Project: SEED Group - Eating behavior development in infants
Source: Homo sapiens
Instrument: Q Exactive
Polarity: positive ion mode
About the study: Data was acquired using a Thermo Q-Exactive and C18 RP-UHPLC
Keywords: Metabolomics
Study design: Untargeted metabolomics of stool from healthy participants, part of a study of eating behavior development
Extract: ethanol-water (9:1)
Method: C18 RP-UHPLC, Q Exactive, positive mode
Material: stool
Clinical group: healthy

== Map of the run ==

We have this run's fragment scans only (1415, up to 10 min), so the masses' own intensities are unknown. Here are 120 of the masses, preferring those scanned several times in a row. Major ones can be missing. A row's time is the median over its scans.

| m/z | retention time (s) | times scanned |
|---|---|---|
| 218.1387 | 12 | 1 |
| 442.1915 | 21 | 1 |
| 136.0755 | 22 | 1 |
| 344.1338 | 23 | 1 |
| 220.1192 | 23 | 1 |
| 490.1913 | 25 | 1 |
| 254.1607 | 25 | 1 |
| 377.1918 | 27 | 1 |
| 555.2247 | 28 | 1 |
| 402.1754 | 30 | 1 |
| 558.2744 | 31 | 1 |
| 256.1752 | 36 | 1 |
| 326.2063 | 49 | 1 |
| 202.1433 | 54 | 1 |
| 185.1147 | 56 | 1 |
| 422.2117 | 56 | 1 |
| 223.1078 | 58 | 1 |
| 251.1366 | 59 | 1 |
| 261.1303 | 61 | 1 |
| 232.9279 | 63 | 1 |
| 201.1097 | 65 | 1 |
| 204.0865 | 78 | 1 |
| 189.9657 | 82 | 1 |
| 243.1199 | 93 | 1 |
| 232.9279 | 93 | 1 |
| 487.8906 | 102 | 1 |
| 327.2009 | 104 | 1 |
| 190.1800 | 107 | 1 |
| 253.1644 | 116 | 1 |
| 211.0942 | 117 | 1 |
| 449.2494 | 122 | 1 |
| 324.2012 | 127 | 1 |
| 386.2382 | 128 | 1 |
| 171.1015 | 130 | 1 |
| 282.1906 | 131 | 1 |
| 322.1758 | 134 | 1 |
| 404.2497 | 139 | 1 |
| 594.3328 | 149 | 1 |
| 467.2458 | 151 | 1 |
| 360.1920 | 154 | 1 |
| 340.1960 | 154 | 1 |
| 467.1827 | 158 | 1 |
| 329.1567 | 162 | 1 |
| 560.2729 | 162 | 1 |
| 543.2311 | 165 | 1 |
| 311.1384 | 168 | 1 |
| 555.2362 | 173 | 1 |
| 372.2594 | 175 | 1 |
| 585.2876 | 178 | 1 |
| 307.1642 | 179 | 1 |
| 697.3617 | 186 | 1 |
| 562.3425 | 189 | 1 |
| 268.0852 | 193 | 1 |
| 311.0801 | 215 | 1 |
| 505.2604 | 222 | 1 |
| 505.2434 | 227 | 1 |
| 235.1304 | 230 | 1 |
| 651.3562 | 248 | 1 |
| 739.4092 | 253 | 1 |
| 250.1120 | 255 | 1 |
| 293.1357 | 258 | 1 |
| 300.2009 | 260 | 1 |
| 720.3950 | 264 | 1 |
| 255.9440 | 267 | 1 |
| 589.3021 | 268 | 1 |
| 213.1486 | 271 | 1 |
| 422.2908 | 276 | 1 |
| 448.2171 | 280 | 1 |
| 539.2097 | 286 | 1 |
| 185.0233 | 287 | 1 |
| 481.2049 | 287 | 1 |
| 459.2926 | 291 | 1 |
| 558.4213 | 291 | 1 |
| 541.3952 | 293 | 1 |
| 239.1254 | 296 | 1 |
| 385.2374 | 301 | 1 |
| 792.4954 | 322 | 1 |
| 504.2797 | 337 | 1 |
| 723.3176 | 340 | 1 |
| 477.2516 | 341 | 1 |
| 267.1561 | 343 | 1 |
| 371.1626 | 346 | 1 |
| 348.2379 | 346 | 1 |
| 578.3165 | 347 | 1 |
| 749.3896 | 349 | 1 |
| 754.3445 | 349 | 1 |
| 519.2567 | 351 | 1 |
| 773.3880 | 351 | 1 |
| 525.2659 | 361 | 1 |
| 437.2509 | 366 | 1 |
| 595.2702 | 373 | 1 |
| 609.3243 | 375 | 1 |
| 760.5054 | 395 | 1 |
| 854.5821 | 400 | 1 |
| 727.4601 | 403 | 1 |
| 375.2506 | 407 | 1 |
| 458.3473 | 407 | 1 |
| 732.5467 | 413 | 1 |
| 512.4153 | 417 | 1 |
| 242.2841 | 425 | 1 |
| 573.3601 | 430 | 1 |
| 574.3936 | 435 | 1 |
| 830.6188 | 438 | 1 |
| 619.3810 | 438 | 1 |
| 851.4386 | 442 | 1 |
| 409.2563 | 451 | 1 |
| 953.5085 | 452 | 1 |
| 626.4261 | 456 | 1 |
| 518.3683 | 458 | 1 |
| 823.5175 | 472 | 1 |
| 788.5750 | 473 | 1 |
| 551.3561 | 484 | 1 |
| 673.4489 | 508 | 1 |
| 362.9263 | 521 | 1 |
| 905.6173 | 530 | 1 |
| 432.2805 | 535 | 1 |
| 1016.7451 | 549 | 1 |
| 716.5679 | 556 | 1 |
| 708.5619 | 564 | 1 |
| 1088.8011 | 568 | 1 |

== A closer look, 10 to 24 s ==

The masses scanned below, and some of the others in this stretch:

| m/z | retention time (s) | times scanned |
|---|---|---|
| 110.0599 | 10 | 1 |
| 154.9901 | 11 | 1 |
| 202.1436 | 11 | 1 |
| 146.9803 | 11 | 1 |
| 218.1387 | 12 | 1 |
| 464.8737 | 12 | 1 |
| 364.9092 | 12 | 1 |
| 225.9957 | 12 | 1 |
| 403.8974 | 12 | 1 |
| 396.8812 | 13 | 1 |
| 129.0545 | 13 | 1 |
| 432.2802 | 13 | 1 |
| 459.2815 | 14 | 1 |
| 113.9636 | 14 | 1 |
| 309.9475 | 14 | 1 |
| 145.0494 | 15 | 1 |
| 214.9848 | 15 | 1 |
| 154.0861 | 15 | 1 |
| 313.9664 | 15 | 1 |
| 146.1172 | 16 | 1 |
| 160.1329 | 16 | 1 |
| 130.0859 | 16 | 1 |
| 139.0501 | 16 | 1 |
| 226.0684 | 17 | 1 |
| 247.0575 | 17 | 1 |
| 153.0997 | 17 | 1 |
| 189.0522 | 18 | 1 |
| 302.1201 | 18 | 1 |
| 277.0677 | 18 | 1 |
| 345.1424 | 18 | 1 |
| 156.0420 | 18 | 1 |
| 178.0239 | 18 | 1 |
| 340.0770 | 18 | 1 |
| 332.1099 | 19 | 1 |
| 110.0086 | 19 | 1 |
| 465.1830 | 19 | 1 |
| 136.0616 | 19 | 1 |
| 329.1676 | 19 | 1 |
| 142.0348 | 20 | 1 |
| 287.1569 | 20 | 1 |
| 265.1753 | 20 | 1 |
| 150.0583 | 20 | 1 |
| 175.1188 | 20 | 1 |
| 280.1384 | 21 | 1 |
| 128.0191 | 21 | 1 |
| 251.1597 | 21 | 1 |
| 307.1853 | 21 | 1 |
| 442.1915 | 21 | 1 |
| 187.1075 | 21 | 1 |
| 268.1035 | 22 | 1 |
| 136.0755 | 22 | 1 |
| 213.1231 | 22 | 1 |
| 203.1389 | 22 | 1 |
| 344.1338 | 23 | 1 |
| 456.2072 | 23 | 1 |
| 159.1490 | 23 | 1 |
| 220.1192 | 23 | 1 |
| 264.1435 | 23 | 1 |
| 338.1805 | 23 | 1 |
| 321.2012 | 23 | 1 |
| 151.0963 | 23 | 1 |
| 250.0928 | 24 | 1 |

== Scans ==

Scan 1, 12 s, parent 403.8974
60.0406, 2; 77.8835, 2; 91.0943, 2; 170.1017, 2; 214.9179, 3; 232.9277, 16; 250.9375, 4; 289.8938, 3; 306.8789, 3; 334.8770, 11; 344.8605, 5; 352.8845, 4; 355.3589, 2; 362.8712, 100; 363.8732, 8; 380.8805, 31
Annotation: Likely inorganic or metal-containing ion.

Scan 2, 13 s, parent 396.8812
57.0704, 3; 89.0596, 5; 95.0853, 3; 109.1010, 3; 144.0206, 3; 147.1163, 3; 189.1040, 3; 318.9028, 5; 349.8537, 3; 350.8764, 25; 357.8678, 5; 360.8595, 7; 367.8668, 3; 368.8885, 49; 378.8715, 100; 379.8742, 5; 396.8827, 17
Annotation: Likely inorganic or metal-containing ion.

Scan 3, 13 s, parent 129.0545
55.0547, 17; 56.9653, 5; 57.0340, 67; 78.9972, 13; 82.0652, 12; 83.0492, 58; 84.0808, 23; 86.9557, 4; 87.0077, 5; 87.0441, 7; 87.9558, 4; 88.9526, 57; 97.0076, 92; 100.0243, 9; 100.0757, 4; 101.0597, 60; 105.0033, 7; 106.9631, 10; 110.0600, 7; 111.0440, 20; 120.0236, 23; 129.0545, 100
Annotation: Neutral losses: H2O to 111.0440, CO to 101.0597, CH2O2 to 83.0492, C2H2O3 to 55.0547. Fragments with one fitting formula: 111.0440 C6H7O2+, 101.0597 C5H9O2+, 87.0441 C4H7O2+, 87.0077 C3H3O3+, 83.0492 C5H7O+, 57.0340 C3H5O+, 55.0547 C4H7+.

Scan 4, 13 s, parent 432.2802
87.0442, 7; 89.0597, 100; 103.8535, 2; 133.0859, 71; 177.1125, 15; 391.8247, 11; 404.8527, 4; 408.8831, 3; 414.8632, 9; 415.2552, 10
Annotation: Likely Nonaethylene glycol, OCCOCCOCCOCCOCCOCCOCCOCCOCCO (C18H38O10, [M+NH4]+). Class: Organooxygen compounds.
Structure candidates for C18H38O10 [M+NH4]+, most likely first: Nonaethylene glycol, OCCOCCOCCOCCOCCOCCOCCOCCOCCO (87%); none of these (13%)
Peak assignments: 415.2552 = C18H39O10+ (loss of NH3); 177.1125 = C8H17O4+; 89.0597 = C4H9O2+; 87.0442 = C4H7O2+

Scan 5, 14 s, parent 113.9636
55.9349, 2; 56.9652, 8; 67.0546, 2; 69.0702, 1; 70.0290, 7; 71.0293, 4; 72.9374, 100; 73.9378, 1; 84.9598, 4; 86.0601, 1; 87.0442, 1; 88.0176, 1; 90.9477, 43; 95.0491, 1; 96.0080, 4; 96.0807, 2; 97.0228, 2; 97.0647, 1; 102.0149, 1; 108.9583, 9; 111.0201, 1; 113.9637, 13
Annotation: Probably not a sample metabolite as such: iron adduct ion, FeC2H4NO+.

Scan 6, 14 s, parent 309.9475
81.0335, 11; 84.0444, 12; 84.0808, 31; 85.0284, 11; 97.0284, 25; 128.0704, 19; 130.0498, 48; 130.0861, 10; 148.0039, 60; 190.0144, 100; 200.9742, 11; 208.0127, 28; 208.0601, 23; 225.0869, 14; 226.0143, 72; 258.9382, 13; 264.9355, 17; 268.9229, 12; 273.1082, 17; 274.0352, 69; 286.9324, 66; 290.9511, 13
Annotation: Likely inorganic or metal-containing ion. A better scan would help confirm this.

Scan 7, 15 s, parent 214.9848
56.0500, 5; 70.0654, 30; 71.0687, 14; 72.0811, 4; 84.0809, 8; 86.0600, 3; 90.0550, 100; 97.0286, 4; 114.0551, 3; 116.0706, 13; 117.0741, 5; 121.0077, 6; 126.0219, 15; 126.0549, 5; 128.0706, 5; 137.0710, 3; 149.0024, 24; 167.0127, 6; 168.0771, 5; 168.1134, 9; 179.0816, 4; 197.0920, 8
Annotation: Not annotated.

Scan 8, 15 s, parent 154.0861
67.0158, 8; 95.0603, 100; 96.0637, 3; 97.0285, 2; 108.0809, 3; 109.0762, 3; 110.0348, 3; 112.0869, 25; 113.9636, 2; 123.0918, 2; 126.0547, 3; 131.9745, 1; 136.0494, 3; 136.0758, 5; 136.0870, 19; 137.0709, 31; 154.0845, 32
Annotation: Ion formula C8H12NO2+; adduct and structure open. A better scan would help confirm this. Much of the strong signal is not assigned to this ion.

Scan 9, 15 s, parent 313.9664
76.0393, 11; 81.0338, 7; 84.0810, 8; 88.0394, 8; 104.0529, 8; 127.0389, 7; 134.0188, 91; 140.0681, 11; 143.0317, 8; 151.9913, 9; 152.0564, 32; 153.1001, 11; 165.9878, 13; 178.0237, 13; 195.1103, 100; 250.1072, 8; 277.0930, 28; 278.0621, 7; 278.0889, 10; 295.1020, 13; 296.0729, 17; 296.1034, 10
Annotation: Fragments with one fitting formula: 88.0394 C3H6NO2+, 84.0810 C5H10N+, 81.0338 C5H5O+, 76.0393 C2H6NO2+.

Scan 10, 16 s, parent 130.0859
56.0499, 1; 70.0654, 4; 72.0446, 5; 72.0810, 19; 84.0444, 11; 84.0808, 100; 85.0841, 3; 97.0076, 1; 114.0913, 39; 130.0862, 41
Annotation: C6H12NO2+; most likely C6H11NO2 as [M+H]+. No structure assigned. Class: Carboxylic acids and derivatives.
Structure candidates for C6H11NO2 [M+H]+, most likely first: Pipecolic acid, O=C(O)C1CCCCN1 (8%); 2-iminohexanoic acid, CCCCC(=N)C(=O)O (4%); none of these (88%)
Peak assignments: 130.0862 = precursor; 84.0808 = C5H10N+ (loss of CH2O2); 84.0444 = C4H6NO+ (loss of C2H6O); 72.0810 = C4H10N+ (loss of C2H2O2); 72.0446 = C3H6NO+ (loss of C3H6O)

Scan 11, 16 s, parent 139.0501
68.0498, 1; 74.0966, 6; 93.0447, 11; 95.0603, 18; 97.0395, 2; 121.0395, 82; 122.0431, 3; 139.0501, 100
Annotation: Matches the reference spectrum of Urocanic acid. Formula C6H6N2O2, ion [M+H]+, structure O=C(O)C=Cc1c[nH]cn1. Belongs to Organoheterocyclic compounds / Azoles.
Peak assignments: 139.0501 = precursor; 121.0395 = C6H5N2O+ (loss of H2O); 97.0395 = C4H5N2O+ (loss of C2H2O); 95.0603 = C5H7N2+ (loss of CO2); 93.0447 = C5H5N2+ (loss of CH2O2)

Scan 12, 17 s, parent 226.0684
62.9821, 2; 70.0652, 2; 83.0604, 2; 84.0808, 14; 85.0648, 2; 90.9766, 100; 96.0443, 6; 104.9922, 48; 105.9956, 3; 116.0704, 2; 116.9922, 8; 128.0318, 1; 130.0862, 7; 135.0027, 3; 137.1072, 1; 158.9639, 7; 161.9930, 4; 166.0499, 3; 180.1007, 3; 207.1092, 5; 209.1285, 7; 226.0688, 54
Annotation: Ion formula probably C8H13NNaO5+. A better scan would help confirm this. Much of the strong signal is not assigned to this ion.

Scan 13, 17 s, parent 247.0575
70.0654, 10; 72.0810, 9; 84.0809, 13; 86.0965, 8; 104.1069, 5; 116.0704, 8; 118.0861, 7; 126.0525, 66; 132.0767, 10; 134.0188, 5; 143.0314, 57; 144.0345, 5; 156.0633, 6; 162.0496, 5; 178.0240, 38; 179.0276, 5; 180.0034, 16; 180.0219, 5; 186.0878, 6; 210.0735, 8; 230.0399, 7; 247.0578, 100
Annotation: Fragments with one fitting formula: 118.0861 C5H12NO2+, 116.0704 C5H10NO2+, 86.0965 C5H12N+, 84.0809 C5H10N+, 72.0810 C4H10N+, 70.0654 C4H8N+. Possible markers: 84.0809 (lysine or pipecolate immonium).

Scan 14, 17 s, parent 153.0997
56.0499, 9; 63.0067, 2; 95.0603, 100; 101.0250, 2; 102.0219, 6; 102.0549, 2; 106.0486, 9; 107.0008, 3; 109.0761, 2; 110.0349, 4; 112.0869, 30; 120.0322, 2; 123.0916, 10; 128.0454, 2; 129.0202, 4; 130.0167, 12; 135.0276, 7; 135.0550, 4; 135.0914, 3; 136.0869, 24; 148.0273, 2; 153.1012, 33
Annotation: Ion formula C6H14N2NaO+; adduct and structure open. This ion alone may not settle the call.

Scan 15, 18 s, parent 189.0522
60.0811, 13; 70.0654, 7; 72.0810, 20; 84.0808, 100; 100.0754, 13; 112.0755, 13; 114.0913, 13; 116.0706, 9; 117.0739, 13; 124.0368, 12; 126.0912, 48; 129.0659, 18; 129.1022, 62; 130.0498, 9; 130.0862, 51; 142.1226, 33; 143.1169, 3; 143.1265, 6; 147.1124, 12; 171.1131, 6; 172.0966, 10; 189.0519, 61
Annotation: Fragments with one fitting formula: 130.0498 C5H8NO3+, 129.0659 C5H9N2O2+, 112.0755 C6H10NO+, 100.0754 C5H10NO+, 84.0808 C5H10N+, 72.0810 C4H10N+, 70.0654 C4H8N+, 60.0811 C3H10N+. Possible markers: 84.0808 (lysine or pipecolate immonium).

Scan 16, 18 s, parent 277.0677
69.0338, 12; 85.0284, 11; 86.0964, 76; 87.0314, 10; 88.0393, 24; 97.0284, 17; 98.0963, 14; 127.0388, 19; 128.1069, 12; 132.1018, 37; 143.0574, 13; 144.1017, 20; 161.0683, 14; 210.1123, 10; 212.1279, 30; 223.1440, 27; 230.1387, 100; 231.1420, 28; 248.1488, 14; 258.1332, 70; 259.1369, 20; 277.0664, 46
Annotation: Fragments with one fitting formula: 144.1017 C7H14NO2+, 132.1018 C6H14NO2+, 128.1069 C7H14NO+, 127.0388 C6H7O3+, 98.0963 C6H12N+, 97.0284 C5H5O2+, 88.0393 C3H6NO2+, 86.0964 C5H12N+, 85.0284 C4H5O2+, 69.0338 C4H5O+. Possible markers: 86.0964 (leucine or isoleucine immonium).

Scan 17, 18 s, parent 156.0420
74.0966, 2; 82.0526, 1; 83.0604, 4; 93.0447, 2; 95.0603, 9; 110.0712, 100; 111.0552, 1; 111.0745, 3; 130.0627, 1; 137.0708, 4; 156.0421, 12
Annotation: Not annotated.

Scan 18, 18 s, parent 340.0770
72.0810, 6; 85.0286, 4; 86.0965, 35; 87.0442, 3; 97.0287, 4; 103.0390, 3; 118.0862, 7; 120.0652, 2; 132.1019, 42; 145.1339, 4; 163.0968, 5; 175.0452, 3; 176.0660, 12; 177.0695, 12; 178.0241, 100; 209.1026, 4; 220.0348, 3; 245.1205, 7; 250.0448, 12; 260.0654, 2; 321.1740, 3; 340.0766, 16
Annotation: Neutral losses: C6H10O5 to 178.0241. Fragments with one fitting formula: 132.1019 C6H14NO2+, 118.0862 C5H12NO2+, 86.0965 C5H12N+, 72.0810 C4H10N+. Possible markers: 86.0965 (leucine or isoleucine immonium).

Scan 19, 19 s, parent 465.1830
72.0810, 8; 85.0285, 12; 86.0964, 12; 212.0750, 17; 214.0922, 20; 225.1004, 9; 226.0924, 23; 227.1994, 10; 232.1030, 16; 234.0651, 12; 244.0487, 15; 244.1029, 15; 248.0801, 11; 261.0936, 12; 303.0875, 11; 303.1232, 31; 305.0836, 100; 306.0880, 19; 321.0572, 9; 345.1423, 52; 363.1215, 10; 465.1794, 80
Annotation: Fragments with one fitting formula: 86.0964 C5H12N+, 85.0285 C4H5O2+, 72.0810 C4H10N+.

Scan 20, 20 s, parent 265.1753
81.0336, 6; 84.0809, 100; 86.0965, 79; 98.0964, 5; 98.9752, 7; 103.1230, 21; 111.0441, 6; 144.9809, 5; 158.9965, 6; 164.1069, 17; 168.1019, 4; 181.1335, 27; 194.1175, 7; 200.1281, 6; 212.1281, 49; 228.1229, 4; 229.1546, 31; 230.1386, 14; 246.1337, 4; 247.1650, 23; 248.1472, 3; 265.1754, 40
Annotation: C11H25N2O5+; most likely C11H24N2O5 as [M+H]+. No structure assigned. Class: Organooxygen compounds.
Structure candidates for C11H24N2O5 [M+H]+, most likely first: NCCCCCNCC(=O)C(O)C(O)C(O)CO (in silico) (13%); NCCCCCNC(C=O)C(O)C(O)C(O)CO (in silico) (3%); none of these (84%)
Peak assignments: 265.1754 = precursor; 247.1650 = C11H23N2O4+ (loss of H2O); 230.1386 = C11H20NO4+ (loss of H2O + NH3); 229.1546 = C11H21N2O3+ (loss of 2 H2O); 212.1281 = C11H18NO3+ (loss of 2 H2O + NH3); 200.1281 = C10H18NO3+; 194.1175 = C11H16NO2+; 181.1335 = C10H17N2O+; 164.1069 = C10H14NO+; 111.0441 = C6H7O2+; 103.1230 = C5H15N2+; 98.0964 = C6H12N+; 86.0965 = C5H12N+; 84.0809 = C5H10N+; 81.0336 = C5H5O+

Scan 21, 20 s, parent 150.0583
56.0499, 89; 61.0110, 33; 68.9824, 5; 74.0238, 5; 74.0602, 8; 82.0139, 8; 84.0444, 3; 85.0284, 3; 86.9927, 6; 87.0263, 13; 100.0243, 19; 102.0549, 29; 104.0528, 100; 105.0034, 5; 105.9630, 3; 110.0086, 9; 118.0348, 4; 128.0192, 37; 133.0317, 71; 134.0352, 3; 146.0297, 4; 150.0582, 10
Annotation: [M+H]+, C5H11NO2S, CSCCC(N)C(=O)O, Methionine [level 2]. Compound class: Carboxylic acids and derivatives.
Peak assignments: 150.0582 = precursor; 133.0317 = C5H9O2S+ (loss of NH3); 104.0528 = C4H10NS+ (loss of CH2O2); 102.0549 = C4H8NO2+ (loss of CH4S); 87.0263 = C4H7S+ (loss of CH5NO2); 85.0284 = C4H5O2+; 84.0444 = C4H6NO+; 74.0602 = C3H8NO+ (loss of C2H4OS); 74.0238 = C2H4NO2+ (loss of C3H8S); 61.0110 = C2H5S+ (loss of C3H7NO2); 56.0499 = C3H6N+ (loss of C2H6O2S)

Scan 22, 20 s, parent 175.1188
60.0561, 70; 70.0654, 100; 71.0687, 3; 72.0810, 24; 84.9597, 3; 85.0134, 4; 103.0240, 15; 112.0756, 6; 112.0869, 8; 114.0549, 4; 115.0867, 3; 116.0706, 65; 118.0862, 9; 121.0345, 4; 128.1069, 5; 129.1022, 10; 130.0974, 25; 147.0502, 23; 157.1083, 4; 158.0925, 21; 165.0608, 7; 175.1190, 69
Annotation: Formula C6H14N4O2, ion [M+H]+. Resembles Arginine (N=C(N)NCCCC(N)C(=O)O) but not peak for peak; possibly an isomer. (Carboxylic acids and derivatives).
Peak assignments: 175.1190 = precursor; 158.0925 = C6H12N3O2+ (loss of NH3); 157.1083 = C6H13N4O+ (loss of H2O); 130.0974 = C5H12N3O+ (loss of CH3NO); 116.0706 = C5H10NO2+ (loss of CH5N3); 115.0867 = C5H11N2O+ (loss of CH4N2O); 112.0869 = C5H10N3+ (loss of CH5NO2); 72.0810 = C4H10N+; 70.0654 = C4H8N+

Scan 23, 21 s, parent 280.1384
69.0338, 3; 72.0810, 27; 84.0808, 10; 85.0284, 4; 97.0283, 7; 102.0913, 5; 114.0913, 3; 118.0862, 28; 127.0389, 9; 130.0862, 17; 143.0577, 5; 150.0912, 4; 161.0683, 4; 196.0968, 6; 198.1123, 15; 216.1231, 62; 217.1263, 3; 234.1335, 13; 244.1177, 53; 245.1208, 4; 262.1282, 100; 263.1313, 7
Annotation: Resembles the [M+H]+ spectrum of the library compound (CC(C)(C)C(N)C(=O)OCC(=O)C(O)C(O)C(O)CO, m/z 294.1547); the precursor differs by -CH2. That gives C11H21NO7 ([M+H]+). Most simply one CH2 fewer (demethylated form or lower homolog), position undetermined. Treat the relationship as a lead only.
Peak assignments: 262.1282 = C11H20NO6+ (loss of H2O); 244.1177 = C11H18NO5+ (loss of 2 H2O); 234.1335 = C10H20NO5+ (loss of CH2O2); 216.1231 = C10H18NO4+ (loss of CH2O2 + H2O); 198.1123 = C10H16NO3+; 196.0968 = C10H14NO3+; 150.0912 = C9H12NO+; 130.0862 = C6H12NO2+; 118.0862 = C5H12NO2+; 114.0913 = C6H12NO+; 102.0913 = C5H12NO+; 97.0283 = C5H5O2+; 85.0284 = C4H5O2+; 84.0808 = C5H10N+; 72.0810 = C4H10N+

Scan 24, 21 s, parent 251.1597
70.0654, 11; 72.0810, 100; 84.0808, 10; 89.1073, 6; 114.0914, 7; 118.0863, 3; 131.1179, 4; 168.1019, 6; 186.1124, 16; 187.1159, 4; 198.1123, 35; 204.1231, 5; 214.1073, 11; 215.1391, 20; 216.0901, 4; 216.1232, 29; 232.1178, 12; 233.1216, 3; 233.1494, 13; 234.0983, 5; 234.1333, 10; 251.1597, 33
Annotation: C10H23N2O5+; most likely C10H22N2O5 as [M+H]+. No structure assigned. Class: Organooxygen compounds.
Structure candidates for C10H22N2O5 [M+H]+, most likely first: NCCCCNCC(=O)C(O)C(O)C(O)CO (in silico) (5%); NCCCCNC1C(O)OC(CO)C(O)C1O (in silico) (4%); NCCCCNCC1(O)OC(CO)C(O)C1O (in silico) (4%); NCCCCNC(C=O)C(O)C(O)C(O)CO (in silico) (3%); none of these (84%)
Peak assignments: 251.1597 = precursor; 234.1333 = C10H20NO5+ (loss of NH3); 233.1494 = C10H21N2O4+ (loss of H2O); 216.1232 = C10H18NO4+ (loss of H2O + NH3); 215.1391 = C10H19N2O3+ (loss of 2 H2O); 204.1231 = C9H18NO4+ (loss of CH5NO); 198.1123 = C10H16NO3+ (loss of 2 H2O + NH3); 186.1124 = C9H16NO3+; 168.1019 = C9H14NO2+; 114.0914 = C6H12NO+; 89.1073 = C4H13N2+; 84.0808 = C5H10N+; 72.0810 = C4H10N+; 70.0654 = C4H8N+

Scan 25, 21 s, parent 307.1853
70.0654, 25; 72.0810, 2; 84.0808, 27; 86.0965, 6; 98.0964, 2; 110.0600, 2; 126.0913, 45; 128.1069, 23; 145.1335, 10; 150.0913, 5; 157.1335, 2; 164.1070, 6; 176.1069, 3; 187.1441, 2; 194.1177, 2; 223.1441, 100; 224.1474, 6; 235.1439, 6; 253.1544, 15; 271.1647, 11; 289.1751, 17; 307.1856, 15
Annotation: C13H27N2O6+; most likely C13H26N2O6 as [M+H]+. No structure assigned. Class: Organooxygen compounds.
Structure candidates for C13H26N2O6 [M+H]+, most likely first: CC(=O)NCCCCCNCC(=O)C(O)C(O)C(O)CO (in silico) (18%); CC(=O)NCCCCCNCC1(O)OC(CO)C(O)C1O (in silico) (3%); none of these (79%)
Peak assignments: 307.1856 = precursor; 289.1751 = C13H25N2O5+ (loss of H2O); 271.1647 = C13H23N2O4+ (loss of 2 H2O); 253.1544 = C13H21N2O3+ (loss of 3 H2O); 235.1439 = C13H19N2O2+; 223.1441 = C12H19N2O2+; 164.1070 = C10H14NO+; 150.0913 = C9H12NO+; 145.1335 = C7H17N2O+; 128.1069 = C7H14NO+; 126.0913 = C7H12NO+; 86.0965 = C5H12N+; 84.0808 = C5H10N+; 70.0654 = C4H8N+

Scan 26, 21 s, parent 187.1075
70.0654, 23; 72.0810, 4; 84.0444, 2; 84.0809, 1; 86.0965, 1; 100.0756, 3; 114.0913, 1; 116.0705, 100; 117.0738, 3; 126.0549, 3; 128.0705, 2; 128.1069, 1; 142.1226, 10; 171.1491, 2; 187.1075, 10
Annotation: Ion formula C8H15N2O3+; adduct and structure open. Class: Carboxylic acids and derivatives. May be an in-source fragment.
Peak assignments: 187.1075 = precursor; 116.0705 = C5H10NO2+ (loss of C3H5NO); 70.0654 = C4H8N+

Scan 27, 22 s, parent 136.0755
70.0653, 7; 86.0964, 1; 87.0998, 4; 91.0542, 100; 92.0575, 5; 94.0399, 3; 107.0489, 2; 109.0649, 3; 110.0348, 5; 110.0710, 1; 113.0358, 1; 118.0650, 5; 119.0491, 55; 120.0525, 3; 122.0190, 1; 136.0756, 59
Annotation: Ion formula C8H10NO+; adduct and structure open. May be an in-source fragment.
Peak assignments: 136.0756 = precursor; 119.0491 = C8H7O+ (loss of NH3); 118.0650 = C8H8N+ (loss of H2O); 91.0542 = C7H7+ (loss of CH3NO); 70.0653 = C4H8N+ (loss of C4H2O)

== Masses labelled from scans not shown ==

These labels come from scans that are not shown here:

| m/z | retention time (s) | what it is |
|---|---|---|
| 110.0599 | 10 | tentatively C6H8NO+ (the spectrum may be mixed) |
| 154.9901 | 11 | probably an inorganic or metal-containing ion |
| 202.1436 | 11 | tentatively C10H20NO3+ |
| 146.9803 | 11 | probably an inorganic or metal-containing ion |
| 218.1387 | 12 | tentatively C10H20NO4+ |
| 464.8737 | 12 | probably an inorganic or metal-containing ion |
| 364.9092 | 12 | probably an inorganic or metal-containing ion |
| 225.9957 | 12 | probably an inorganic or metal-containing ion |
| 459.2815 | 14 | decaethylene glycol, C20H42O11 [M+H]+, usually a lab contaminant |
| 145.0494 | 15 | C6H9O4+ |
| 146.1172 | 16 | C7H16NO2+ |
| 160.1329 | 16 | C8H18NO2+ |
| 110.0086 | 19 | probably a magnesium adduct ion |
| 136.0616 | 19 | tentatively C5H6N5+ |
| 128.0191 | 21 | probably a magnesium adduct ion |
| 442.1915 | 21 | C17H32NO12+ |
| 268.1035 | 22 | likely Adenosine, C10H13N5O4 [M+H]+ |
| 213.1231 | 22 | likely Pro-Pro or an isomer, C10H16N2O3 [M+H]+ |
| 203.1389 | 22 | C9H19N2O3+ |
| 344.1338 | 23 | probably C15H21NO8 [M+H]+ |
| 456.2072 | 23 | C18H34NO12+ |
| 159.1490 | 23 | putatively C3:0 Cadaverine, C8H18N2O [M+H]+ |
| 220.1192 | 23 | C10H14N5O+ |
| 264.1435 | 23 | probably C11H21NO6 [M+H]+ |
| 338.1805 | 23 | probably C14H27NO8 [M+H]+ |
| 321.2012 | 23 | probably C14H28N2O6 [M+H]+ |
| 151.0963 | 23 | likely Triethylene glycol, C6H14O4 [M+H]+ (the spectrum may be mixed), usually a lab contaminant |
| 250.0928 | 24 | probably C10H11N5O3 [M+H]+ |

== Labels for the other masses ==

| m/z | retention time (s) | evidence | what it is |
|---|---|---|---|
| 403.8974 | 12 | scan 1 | probably an inorganic or metal-containing ion |
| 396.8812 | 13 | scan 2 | probably an inorganic or metal-containing ion |
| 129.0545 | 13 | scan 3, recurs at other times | unlabelled (perhaps background, or a peak's tail) |
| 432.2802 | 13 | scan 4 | likely Nonaethylene glycol, C18H38O10 [M+NH4]+, usually a lab contaminant |
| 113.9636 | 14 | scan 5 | probably an iron adduct ion |
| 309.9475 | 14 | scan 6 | probably an inorganic or metal-containing ion |
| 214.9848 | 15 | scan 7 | unlabelled |
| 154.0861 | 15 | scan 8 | probably C8H12NO2+ (the spectrum may be mixed) |
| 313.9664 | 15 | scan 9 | unlabelled |
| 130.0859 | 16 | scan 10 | probably C6H11NO2 [M+H]+ |
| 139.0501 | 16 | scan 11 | putatively Urocanic acid, C6H6N2O2 [M+H]+ |
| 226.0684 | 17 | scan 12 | tentatively C8H13NNaO5+ (the spectrum may be mixed) |
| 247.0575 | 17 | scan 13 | unlabelled |
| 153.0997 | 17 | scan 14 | probably C6H14N2NaO+ |
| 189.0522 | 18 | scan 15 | unlabelled |
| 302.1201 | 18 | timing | probably [M+Na]+ of the molecule that gives 280.1384 (C11H21NO7) |
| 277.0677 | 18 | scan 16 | unlabelled |
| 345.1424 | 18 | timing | probably [M+K]+ of the molecule that gives 307.1853 (C13H26N2O6) |
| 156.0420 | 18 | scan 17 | unlabelled |
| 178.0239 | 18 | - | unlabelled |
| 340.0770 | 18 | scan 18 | unlabelled |
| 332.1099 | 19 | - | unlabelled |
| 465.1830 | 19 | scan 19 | unlabelled |
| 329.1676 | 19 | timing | probably [M+Na]+ of the molecule that gives 307.1853 (C13H26N2O6) |
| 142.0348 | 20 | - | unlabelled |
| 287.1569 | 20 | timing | probably [M+Na]+ of the molecule that gives 265.1753 (C11H24N2O5) |
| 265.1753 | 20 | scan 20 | probably C11H24N2O5 [M+H]+ |
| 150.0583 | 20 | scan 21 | putatively Methionine, C5H11NO2S [M+H]+ |
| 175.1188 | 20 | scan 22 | tentatively Arginine or an isomer, C6H14N4O2 [M+H]+ |
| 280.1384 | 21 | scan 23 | probably C11H21NO7 [M+H]+ |
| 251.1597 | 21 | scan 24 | probably C10H22N2O5 [M+H]+ |
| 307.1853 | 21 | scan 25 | probably C13H26N2O6 [M+H]+ |
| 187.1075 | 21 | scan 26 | C8H15N2O3+ |
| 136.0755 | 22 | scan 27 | C8H10NO+ |

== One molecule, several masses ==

- At 20 s, 2 masses probably come from one molecule, C11H24N2O5: 265.1753 [M+H]+ and 287.1569 [M+Na]+.
- At 21 s, 2 masses probably come from one molecule, C11H21NO7: 280.1384 [M+H]+ and 302.1201 [M+Na]+.
- At 21 s, 3 masses probably come from one molecule, C13H26N2O6: 307.1853 [M+H]+, 329.1676 [M+Na]+ and 345.1424 [M+K]+.